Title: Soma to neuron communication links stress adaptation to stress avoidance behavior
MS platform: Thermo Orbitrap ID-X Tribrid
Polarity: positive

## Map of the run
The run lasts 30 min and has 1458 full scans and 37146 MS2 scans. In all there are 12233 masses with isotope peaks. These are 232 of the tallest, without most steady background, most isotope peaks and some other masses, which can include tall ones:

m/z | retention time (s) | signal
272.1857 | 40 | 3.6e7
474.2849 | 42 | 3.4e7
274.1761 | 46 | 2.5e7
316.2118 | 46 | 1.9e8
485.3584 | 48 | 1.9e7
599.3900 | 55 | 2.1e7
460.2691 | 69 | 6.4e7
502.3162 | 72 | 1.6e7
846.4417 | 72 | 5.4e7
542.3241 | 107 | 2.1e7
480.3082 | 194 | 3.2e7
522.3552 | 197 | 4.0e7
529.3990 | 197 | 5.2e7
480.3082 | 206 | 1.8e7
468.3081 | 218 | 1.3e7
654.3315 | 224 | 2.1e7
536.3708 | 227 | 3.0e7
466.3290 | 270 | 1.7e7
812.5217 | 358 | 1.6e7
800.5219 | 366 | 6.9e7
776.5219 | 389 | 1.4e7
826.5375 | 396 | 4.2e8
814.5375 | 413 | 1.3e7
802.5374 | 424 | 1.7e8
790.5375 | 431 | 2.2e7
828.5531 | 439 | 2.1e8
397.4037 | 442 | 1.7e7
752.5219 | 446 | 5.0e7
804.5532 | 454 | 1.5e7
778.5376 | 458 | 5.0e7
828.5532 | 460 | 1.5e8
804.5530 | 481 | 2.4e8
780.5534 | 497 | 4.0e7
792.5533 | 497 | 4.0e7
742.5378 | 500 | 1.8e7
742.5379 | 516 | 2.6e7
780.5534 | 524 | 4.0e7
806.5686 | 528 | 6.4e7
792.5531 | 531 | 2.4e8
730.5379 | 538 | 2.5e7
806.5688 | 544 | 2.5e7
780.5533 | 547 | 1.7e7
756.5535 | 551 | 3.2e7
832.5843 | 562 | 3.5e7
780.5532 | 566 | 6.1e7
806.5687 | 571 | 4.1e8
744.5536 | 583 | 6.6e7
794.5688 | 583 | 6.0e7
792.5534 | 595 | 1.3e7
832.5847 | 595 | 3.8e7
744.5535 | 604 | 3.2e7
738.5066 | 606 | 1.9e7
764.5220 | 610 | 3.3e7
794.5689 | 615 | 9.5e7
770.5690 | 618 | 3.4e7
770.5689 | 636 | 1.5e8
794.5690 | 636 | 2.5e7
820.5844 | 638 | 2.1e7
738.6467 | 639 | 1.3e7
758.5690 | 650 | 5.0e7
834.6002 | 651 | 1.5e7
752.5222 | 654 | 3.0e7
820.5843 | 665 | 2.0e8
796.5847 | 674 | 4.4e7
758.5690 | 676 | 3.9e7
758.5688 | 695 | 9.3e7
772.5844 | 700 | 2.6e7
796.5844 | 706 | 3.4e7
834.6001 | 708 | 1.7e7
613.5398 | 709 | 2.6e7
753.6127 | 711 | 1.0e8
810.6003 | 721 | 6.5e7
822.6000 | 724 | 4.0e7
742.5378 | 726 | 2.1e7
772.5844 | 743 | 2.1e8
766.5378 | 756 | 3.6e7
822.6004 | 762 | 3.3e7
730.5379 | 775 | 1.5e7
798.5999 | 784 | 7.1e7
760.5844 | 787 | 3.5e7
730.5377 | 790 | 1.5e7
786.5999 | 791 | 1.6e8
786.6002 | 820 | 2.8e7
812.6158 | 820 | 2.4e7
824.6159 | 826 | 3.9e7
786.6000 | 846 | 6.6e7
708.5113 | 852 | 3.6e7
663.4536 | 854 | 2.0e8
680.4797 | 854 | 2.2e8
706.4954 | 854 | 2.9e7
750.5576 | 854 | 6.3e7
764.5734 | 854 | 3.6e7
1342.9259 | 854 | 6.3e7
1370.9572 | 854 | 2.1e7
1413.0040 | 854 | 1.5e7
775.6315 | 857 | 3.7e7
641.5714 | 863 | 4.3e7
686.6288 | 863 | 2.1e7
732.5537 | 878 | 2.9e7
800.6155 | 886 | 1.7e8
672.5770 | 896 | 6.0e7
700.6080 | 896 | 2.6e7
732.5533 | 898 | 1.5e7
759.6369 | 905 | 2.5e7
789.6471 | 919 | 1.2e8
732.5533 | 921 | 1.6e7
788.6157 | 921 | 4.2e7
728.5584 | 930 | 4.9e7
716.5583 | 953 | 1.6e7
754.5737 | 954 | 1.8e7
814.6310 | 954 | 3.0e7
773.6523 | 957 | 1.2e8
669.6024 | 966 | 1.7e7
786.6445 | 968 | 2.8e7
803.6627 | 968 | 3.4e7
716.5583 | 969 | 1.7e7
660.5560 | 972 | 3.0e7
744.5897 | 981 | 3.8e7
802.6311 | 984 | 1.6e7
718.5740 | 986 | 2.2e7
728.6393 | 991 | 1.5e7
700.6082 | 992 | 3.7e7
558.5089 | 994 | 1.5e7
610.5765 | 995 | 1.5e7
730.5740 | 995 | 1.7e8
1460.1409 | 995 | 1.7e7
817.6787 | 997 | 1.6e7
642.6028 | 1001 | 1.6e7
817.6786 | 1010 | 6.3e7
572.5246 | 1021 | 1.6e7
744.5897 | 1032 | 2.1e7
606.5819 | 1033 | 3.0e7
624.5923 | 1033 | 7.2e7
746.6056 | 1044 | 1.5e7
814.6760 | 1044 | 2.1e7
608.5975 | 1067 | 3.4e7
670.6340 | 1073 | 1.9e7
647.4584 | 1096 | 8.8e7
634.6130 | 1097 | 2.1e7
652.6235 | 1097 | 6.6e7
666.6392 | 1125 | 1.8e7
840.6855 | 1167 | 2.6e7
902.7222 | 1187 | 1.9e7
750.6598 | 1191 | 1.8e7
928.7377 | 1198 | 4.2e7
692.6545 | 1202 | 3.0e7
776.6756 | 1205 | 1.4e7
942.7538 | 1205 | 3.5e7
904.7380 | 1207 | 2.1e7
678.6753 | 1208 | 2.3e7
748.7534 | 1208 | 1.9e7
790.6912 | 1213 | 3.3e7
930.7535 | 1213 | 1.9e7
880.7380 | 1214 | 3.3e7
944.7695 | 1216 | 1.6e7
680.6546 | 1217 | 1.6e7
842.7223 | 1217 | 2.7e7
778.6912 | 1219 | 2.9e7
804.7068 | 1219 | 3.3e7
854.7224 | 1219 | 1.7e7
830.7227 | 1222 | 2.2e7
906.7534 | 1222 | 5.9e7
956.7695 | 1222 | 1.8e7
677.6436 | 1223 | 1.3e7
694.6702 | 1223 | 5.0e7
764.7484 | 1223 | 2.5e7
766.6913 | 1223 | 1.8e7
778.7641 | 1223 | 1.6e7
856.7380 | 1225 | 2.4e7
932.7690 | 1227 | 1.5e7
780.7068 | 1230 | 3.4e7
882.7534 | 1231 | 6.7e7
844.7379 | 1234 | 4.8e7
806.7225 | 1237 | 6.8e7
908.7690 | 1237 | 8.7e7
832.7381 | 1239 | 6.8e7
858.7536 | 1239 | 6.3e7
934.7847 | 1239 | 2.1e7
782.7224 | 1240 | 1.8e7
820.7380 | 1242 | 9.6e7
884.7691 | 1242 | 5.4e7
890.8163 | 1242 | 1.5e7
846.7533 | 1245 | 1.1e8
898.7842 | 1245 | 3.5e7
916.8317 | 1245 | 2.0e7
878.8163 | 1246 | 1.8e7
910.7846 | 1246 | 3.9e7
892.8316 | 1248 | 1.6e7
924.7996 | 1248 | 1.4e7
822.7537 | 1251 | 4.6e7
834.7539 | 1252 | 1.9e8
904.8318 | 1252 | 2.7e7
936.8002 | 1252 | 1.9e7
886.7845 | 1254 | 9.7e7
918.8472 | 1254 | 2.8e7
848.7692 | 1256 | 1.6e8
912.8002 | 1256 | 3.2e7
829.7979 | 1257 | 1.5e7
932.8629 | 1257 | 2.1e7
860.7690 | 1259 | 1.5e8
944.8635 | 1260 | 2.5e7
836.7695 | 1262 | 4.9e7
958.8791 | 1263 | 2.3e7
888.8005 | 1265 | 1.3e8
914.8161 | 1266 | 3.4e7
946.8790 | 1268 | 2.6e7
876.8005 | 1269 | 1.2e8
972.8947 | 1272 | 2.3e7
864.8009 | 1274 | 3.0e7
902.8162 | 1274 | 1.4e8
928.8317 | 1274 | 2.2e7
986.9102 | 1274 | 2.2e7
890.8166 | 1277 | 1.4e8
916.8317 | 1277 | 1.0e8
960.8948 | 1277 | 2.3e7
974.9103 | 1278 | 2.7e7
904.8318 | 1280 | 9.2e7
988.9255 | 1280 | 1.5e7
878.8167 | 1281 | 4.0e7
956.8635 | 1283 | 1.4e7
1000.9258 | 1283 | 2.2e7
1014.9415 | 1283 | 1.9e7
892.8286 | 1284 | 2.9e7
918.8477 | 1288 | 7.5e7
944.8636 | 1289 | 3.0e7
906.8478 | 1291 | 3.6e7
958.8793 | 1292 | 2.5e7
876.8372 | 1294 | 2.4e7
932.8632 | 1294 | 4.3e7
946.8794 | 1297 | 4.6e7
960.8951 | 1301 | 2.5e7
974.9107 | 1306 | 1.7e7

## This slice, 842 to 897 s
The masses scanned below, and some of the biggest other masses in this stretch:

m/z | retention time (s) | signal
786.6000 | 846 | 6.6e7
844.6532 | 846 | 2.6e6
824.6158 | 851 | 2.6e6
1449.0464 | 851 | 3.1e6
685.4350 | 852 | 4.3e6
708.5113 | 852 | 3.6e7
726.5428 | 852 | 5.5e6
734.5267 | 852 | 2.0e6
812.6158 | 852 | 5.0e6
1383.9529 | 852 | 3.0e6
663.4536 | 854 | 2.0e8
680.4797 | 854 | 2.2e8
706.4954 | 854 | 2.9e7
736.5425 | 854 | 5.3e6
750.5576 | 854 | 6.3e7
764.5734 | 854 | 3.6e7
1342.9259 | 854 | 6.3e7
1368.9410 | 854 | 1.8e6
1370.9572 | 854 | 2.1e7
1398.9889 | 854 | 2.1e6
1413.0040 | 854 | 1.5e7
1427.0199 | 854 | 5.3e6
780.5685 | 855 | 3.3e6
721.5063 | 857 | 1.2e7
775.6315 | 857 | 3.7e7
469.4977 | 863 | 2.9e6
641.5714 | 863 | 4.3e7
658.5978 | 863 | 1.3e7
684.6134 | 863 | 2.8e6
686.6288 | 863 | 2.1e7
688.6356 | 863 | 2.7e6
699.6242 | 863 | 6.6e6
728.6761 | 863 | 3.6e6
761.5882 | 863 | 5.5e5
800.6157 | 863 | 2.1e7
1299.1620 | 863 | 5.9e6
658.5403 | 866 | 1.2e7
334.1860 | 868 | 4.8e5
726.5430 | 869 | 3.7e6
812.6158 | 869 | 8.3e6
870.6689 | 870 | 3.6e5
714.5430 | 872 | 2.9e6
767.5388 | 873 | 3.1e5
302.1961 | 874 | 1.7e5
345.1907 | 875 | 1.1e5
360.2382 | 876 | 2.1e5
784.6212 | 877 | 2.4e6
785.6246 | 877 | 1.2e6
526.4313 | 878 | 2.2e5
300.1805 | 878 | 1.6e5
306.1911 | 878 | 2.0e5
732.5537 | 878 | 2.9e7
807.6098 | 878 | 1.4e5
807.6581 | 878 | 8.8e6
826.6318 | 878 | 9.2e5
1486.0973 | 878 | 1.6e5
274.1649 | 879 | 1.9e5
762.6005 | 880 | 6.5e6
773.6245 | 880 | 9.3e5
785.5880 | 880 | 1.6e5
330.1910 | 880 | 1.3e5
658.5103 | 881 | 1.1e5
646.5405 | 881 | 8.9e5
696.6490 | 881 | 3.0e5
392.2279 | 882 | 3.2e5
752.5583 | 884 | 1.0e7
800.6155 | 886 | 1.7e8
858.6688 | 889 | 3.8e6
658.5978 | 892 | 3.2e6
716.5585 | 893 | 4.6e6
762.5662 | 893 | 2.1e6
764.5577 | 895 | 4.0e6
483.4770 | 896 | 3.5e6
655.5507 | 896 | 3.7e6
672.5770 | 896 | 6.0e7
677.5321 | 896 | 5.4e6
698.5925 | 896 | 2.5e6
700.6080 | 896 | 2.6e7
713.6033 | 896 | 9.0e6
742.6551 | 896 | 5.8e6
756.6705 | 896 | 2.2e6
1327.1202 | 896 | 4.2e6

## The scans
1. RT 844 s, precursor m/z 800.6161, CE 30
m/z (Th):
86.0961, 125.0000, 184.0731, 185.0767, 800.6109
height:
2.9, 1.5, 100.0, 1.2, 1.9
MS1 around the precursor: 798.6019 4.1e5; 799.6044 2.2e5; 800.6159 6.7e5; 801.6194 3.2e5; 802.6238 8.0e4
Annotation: C45H87NO8P+; most likely C45H86NO8P as [M+H]+. No structure assigned. Estimated probability 0.98.
Peak formulas, by exact mass:
184.0731 C5H15NO4P+
800.6109 C45H87NO8P+ precursor

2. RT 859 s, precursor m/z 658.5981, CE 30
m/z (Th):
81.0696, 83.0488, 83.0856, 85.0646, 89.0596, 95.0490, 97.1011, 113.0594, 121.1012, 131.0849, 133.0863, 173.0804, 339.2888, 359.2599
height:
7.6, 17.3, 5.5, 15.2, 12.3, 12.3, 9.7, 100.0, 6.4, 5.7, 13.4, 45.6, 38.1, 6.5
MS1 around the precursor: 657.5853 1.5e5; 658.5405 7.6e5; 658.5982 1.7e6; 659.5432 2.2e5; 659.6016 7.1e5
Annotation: Fragments with one fitting formula: 173.0804 C8H13O4+, 131.0849 C10H11+, 121.1012 C9H13+, 113.0594 C6H9O2+, 97.1011 C7H13+, 95.0490 C6H7O+, 89.0596 C4H9O2+, 85.0646 C5H9O+, 83.0856 C6H11+, 83.0488 C5H7O+, 81.0696 C6H9+.

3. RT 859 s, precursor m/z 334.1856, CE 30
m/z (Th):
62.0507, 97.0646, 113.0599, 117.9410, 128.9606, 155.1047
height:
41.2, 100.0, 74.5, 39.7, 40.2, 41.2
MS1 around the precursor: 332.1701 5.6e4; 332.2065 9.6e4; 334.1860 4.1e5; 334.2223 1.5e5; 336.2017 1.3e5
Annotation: C15H28NO7+; most likely C15H24O7 as [M+NH4]+. No structure assigned. This scan alone may not settle the call. Estimated probability 0.75.
Peak formulas, by exact mass:
97.0646 C6H9O+
113.0599 C6H9O2+

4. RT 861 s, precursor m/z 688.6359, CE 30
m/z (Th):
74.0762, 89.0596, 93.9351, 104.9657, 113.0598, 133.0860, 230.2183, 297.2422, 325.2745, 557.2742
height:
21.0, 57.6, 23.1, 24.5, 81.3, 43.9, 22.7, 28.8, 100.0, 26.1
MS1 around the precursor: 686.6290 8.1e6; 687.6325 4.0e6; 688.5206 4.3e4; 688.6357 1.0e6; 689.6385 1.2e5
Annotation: Fragments with one fitting formula: 133.0860 C6H13O3+, 113.0598 C6H9O2+, 89.0596 C4H9O2+.

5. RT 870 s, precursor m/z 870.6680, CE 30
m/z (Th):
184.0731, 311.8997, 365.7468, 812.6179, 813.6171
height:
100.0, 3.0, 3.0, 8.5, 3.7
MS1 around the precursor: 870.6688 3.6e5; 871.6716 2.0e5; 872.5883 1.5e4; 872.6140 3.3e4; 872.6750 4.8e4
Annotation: Tentative composition C46H94N3NaO8P+. This ion alone may not settle the call. Estimated probability 0.62.

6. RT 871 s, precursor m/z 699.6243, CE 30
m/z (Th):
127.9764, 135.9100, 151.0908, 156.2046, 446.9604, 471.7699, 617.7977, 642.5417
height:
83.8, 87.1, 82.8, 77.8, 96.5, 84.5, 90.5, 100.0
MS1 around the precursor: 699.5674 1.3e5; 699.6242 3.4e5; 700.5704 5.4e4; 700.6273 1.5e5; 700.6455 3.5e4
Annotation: Likely inorganic or metal-containing ion. Estimated probability 0.65.

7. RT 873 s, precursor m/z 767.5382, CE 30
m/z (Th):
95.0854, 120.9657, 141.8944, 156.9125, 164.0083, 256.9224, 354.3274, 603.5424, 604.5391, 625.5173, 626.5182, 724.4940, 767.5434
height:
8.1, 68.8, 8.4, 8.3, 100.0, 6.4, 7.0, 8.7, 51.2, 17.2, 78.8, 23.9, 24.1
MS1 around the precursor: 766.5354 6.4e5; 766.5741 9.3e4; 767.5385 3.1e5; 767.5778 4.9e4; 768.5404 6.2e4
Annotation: Mass differences fit C2H8NO4P to 626.5182. Fragments with one fitting formula: 95.0854 C7H11+.

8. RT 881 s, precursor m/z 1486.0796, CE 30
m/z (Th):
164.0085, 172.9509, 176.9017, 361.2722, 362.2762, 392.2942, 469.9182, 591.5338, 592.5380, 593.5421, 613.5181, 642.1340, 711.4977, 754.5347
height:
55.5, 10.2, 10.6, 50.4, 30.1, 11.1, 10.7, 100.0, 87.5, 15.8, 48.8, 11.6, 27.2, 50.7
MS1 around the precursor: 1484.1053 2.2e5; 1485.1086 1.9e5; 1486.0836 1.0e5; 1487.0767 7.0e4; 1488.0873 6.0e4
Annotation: Tentative composition C80H156N2NaO16P2+. This ion alone may not settle the call. Much of the strong signal is not assigned to this ion.

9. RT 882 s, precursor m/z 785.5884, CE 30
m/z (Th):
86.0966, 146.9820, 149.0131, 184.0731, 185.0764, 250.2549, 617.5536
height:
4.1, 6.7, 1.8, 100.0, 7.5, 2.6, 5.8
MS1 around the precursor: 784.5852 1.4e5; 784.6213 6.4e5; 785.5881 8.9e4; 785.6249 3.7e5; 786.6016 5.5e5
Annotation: Likely the lipid PC 36:3 (C44H82NO8P, [M+H]+). What was isolated is the M+1 isotope of that ion. Estimated probability 0.83. The spectrum may be mixed.

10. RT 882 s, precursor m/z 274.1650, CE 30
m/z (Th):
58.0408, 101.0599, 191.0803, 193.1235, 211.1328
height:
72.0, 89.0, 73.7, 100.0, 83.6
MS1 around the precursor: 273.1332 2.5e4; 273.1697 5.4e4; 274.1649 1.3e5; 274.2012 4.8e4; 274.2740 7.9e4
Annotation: Tentative composition C13H24NO5+. This scan alone may not settle the call. Estimated probability 0.83. The spectrum may be mixed.
Peak formulas, by exact mass:
101.0599 C5H9O2+
211.1328 C12H19O3+

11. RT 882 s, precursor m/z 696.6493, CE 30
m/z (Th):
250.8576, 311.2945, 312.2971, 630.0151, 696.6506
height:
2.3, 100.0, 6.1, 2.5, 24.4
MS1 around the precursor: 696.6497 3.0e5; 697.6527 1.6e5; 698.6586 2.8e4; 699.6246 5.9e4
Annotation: Tentative composition C43H86NO5+. Estimated probability 0.72.
Peak formulas, by exact mass:
311.2945 C20H39O2+
696.6506 C43H86NO5+ precursor
Ranked candidates for C43H86NO5 [M]+:
2-hydroxyethyl-methyl-bis(2-octadecanoyloxyethyl)azanium, CCCCCCCCCCCCCCCCCC(=O)OCC[N+](C)(CCO)CCOC(=O)CCCCCCCCCCCCCCCCC 0.26
not listed 0.74

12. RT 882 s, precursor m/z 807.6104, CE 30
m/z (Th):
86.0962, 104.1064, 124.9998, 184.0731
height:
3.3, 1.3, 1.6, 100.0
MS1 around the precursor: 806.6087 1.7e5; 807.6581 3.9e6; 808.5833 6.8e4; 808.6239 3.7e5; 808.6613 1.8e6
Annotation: Tentative composition C47H85NO7P+. The spectrum may be mixed.

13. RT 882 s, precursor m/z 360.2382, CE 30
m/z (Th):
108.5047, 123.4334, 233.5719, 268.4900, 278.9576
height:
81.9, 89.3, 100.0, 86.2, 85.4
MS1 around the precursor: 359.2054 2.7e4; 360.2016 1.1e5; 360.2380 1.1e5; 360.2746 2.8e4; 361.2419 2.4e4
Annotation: Tentative composition C18H34NO6+. This scan alone may not settle the call. Much of the strong signal is not assigned to this ion. The spectrum may be mixed.

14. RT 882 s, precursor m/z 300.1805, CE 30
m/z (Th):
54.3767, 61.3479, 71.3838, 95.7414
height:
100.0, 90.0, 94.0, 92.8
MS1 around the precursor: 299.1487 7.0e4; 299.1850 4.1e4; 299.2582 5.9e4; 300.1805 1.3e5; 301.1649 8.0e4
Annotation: Tentative composition C15H26NO5+. This scan alone may not settle the call. Much of the strong signal is not assigned to this ion.

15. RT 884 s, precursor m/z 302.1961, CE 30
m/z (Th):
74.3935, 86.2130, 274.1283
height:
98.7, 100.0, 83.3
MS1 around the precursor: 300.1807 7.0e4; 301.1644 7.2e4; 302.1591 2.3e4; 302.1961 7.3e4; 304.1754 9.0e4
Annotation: Tentative composition C15H28NO5+. This scan alone may not settle the call. Much of the strong signal is not assigned to this ion.

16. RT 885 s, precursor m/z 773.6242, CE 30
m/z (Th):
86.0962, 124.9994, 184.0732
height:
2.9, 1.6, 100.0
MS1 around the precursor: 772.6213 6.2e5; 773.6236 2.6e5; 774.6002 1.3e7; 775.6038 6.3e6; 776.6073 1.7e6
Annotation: Likely the lipid PC O-36:2 (C44H86NO7P, [M+H]+). What was isolated is the M+1 isotope of that ion. Estimated probability 0.85.

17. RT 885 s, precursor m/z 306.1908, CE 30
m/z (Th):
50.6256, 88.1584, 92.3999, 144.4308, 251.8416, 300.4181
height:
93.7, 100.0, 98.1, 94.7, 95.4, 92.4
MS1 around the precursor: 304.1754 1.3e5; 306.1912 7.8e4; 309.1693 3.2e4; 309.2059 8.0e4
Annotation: Tentative composition C14H28NO6+. This ion alone may not settle the call. Much of the strong signal is not assigned to this ion.

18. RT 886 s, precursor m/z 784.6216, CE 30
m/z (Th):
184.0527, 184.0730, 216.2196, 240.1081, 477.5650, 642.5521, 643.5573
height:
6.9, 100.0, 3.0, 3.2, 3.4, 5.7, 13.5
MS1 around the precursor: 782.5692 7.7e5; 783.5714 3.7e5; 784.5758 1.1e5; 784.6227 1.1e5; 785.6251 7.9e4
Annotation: Tentative composition C45H87NO7P+. Estimated probability 0.65.
Peak formulas, by exact mass:
184.0730 C5H15NO4P+

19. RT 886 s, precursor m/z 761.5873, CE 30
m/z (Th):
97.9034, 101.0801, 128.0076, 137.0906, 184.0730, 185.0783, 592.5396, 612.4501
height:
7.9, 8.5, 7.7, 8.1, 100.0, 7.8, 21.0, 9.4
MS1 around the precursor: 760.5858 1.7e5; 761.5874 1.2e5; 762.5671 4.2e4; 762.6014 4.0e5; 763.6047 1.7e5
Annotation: Tentatively PE-NMe2(20:1(11Z)/15:0), CCCCCCCCC=CCCCCCCCCCC(=O)OCC(COP(=O)(O)OCCN(C)C)OC(=O)CCCCCCCCCCCCCC or a related isomer (C42H82NO8P, [M+H]+). What was isolated is the M+1 isotope of that ion. Estimated probability 0.52.

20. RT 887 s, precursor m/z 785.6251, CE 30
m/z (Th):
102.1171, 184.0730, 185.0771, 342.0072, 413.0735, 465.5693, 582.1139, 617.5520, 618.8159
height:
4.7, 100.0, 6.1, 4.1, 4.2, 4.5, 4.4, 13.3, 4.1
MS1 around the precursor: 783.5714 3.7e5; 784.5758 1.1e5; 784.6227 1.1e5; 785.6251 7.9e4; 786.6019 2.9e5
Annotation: Tentative composition C45H87NO7P+.

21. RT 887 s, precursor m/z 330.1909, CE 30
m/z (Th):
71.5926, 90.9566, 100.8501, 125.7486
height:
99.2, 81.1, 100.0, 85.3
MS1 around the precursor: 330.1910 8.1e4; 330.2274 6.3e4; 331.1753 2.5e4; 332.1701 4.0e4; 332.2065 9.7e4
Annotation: Tentative composition C16H28NO6+. This scan alone may not settle the call. Much of the strong signal is not assigned to this ion.

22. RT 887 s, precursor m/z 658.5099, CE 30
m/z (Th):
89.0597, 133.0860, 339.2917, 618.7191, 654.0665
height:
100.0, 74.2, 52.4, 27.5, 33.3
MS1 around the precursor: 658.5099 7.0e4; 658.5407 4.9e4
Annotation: Tentative composition C33H72NO11+. Estimated probability 0.72.
Peak formulas, by exact mass:
89.0597 C4H9O2+
133.0860 C6H13O3+
339.2917 C24H37N+•

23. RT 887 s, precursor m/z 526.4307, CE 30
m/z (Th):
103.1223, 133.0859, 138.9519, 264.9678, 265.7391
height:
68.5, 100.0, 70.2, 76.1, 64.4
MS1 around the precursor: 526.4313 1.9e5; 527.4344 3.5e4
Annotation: Tentative composition C27H60NO8+. This scan alone may not settle the call. Much of the strong signal is not assigned to this ion.

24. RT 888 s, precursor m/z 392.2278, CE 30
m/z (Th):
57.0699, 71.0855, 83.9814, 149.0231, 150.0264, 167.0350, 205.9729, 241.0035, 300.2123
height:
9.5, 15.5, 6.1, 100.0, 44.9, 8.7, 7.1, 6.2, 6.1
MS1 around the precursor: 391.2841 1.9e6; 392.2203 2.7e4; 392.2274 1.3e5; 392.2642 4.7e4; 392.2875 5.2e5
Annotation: Tentative composition C18H34NO8+. The call may need more than this one scan. Estimated probability 0.66. The spectrum may be mixed.
Peak formulas, by exact mass:
57.0699 C4H9+
71.0855 C5H11+
149.0231 C8H5O3+

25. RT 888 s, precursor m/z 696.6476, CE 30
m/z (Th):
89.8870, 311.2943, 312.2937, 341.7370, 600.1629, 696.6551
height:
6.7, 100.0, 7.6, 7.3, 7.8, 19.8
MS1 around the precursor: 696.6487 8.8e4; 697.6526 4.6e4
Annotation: Tentative composition C43H86NO5+. This scan alone may not settle the call. Estimated probability 0.83.
Peak formulas, by exact mass:
311.2943 C20H39O2+
696.6551 C43H86NO5+ precursor
Ranked candidates for C43H86NO5 [M]+:
2-hydroxyethyl-methyl-bis(2-octadecanoyloxyethyl)azanium, CCCCCCCCCCCCCCCCCC(=O)OCC[N+](C)(CCO)CCOC(=O)CCCCCCCCCCCCCCCCC 0.19
not listed 0.81

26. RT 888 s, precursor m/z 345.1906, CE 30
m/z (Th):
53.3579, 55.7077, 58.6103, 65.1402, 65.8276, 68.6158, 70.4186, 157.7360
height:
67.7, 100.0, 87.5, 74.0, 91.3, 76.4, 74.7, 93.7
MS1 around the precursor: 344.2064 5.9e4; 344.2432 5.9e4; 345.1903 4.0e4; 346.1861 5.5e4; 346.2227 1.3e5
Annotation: Tentative composition C17H29O7+. This ion alone may not settle the call. Much of the strong signal is not assigned to this ion.

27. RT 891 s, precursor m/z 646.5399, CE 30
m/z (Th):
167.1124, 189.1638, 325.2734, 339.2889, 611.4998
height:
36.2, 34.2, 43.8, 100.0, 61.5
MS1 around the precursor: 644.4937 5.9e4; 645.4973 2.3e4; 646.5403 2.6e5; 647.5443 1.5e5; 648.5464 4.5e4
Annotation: Tentative composition C40H72NO5+. Estimated probability 0.64.
Peak formulas, by exact mass:
189.1638 C14H21+
325.2734 C20H37O3+
339.2889 C21H39O3+

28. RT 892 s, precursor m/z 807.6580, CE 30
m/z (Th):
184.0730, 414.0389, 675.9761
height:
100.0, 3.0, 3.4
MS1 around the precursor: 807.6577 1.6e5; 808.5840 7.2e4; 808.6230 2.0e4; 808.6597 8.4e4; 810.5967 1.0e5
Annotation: Tentative composition C44H92N2O8P+. Estimated probability 0.64.
Peak formulas, by exact mass:
184.0730 C5H15NO4P+

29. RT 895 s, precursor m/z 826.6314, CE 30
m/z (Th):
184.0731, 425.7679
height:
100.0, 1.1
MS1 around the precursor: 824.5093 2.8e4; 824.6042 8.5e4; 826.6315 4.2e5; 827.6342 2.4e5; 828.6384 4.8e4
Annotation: C47H89NO8P+; most likely C47H88NO8P as [M+H]+. No structure assigned. Estimated probability 0.76. Class: Glycerophospholipids.
Peak formulas, by exact mass:
184.0731 C5H15NO4P+

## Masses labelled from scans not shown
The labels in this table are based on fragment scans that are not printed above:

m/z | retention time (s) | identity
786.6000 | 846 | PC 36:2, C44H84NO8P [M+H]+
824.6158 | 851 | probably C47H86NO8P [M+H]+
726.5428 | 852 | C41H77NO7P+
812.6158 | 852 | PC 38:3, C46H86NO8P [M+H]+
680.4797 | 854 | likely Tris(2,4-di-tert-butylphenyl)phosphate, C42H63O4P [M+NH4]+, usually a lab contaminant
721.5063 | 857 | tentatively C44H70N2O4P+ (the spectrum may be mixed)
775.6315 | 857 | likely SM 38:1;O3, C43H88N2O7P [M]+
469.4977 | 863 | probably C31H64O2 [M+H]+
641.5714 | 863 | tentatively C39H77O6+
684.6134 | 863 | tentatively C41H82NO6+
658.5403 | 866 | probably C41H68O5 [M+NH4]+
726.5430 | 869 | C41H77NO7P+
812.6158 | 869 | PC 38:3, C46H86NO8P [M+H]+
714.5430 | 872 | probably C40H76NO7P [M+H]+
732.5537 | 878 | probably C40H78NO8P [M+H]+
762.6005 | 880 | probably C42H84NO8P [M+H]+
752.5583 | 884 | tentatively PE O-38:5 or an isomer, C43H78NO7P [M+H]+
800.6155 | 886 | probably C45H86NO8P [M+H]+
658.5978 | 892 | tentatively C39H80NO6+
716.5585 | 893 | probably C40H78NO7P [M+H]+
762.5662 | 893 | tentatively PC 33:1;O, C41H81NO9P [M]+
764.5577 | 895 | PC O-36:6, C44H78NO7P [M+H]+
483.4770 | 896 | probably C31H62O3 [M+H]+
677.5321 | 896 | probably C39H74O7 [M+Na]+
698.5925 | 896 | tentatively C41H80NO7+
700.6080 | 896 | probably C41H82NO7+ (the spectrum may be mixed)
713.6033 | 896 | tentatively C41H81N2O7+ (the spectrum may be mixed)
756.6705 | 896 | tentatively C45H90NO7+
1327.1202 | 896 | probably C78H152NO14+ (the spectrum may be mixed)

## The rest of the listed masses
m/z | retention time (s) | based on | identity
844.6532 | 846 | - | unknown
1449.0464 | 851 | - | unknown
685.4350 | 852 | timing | probably [M+Na]+ of the molecule that gives 680.4797 (likely Tris(2,4-di-tert-butylphenyl)phosphate), usually a lab contaminant
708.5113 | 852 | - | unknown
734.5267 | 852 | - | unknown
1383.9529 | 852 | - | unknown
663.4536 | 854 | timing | probably [M+H]+ of the molecule that gives 680.4797 (likely Tris(2,4-di-tert-butylphenyl)phosphate), usually a lab contaminant
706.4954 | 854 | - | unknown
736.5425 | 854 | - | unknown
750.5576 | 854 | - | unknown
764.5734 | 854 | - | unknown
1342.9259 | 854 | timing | probably [2M+NH4]+ of the molecule that gives 680.4797 (likely Tris(2,4-di-tert-butylphenyl)phosphate), usually a lab contaminant
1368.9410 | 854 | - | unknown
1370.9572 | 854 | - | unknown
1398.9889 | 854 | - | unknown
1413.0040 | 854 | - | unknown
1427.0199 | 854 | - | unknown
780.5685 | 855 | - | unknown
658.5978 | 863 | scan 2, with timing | probably [M+NH4]+ of the molecule that gives 641.5714 (tentatively C39H76O6)
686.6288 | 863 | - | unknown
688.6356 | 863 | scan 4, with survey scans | probably an isotope peak of 686.6288
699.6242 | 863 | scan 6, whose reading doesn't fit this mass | unknown
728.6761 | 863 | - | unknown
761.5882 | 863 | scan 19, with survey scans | probably an isotope peak of 760.5848
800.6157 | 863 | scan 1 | probably C45H86NO8P [M+H]+
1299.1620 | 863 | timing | probably [2M+NH4]+ of the molecule that gives 641.5714 (tentatively C39H76O6)
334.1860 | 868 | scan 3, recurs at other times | probably C15H24O7 [M+NH4]+ (perhaps background, or a peak's tail)
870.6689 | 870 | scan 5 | tentatively C46H94N3NaO8P+
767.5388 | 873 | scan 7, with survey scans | probably an isotope peak of 766.5356
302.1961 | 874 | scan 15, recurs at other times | tentatively C15H28NO5+ (the spectrum may be mixed) (perhaps background, or a peak's tail)
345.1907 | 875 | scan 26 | tentatively C17H29O7+ (the spectrum may be mixed)
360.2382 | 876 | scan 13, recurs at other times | tentatively C18H34NO6+ (the spectrum may be mixed) (perhaps background, or a peak's tail)
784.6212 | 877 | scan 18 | tentatively C45H87NO7P+
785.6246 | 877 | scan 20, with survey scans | probably an isotope peak of 784.6212
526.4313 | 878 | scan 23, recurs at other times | tentatively C27H60NO8+ (the spectrum may be mixed) (perhaps background, or a peak's tail)
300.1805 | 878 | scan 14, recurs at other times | tentatively C15H26NO5+ (the spectrum may be mixed) (perhaps background, or a peak's tail)
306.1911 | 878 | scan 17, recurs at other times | tentatively C14H28NO6+ (the spectrum may be mixed) (perhaps background, or a peak's tail)
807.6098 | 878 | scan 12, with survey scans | probably an isotope peak of 805.6063
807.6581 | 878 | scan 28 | tentatively C44H92N2O8P+
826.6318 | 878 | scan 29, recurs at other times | probably C47H88NO8P [M+H]+ (perhaps background, or a peak's tail)
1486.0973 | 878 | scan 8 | tentatively C80H156N2NaO16P2+ (the spectrum may be mixed)
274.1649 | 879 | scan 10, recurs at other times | tentatively C13H24NO5+ (the spectrum may be mixed) (perhaps background, or a peak's tail)
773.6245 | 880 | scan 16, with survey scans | probably an isotope peak of 772.6213
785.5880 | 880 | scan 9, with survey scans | probably an isotope peak of 784.5845
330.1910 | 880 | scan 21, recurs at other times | tentatively C16H28NO6+ (the spectrum may be mixed) (perhaps background, or a peak's tail)
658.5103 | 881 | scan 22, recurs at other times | tentatively C33H72NO11+ (perhaps background, or a peak's tail)
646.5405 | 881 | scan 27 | tentatively C40H72NO5+
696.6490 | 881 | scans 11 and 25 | tentatively C43H86NO5+
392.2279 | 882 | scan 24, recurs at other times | tentatively C18H34NO8+ (the spectrum may be mixed) (perhaps background, or a peak's tail)
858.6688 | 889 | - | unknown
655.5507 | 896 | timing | probably [M+H]+ of the molecule that gives 677.5321 (C39H74O7)
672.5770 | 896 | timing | probably [M+NH4]+ of the molecule that gives 677.5321 (C39H74O7)
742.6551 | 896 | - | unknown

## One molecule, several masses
- At 854 s, 4 masses probably come from one molecule, likely Tris(2,4-di-tert-butylphenyl)phosphate (C42H63O4P), usually a lab contaminant: 680.4797 [M+NH4]+, 663.4536 [M+H]+, 685.4350 [M+Na]+ and 1342.9259 [2M+NH4]+.
- At 863 s, 3 masses probably come from one molecule, C39H76O6: 641.5714 [M+H]+, 658.5978 [M+NH4]+ and 1299.1620 [2M+NH4]+.
- At 896 s, 3 masses probably come from one molecule, C39H74O7: 677.5321 [M+Na]+, 655.5507 [M+H]+ and 672.5770 [M+NH4]+.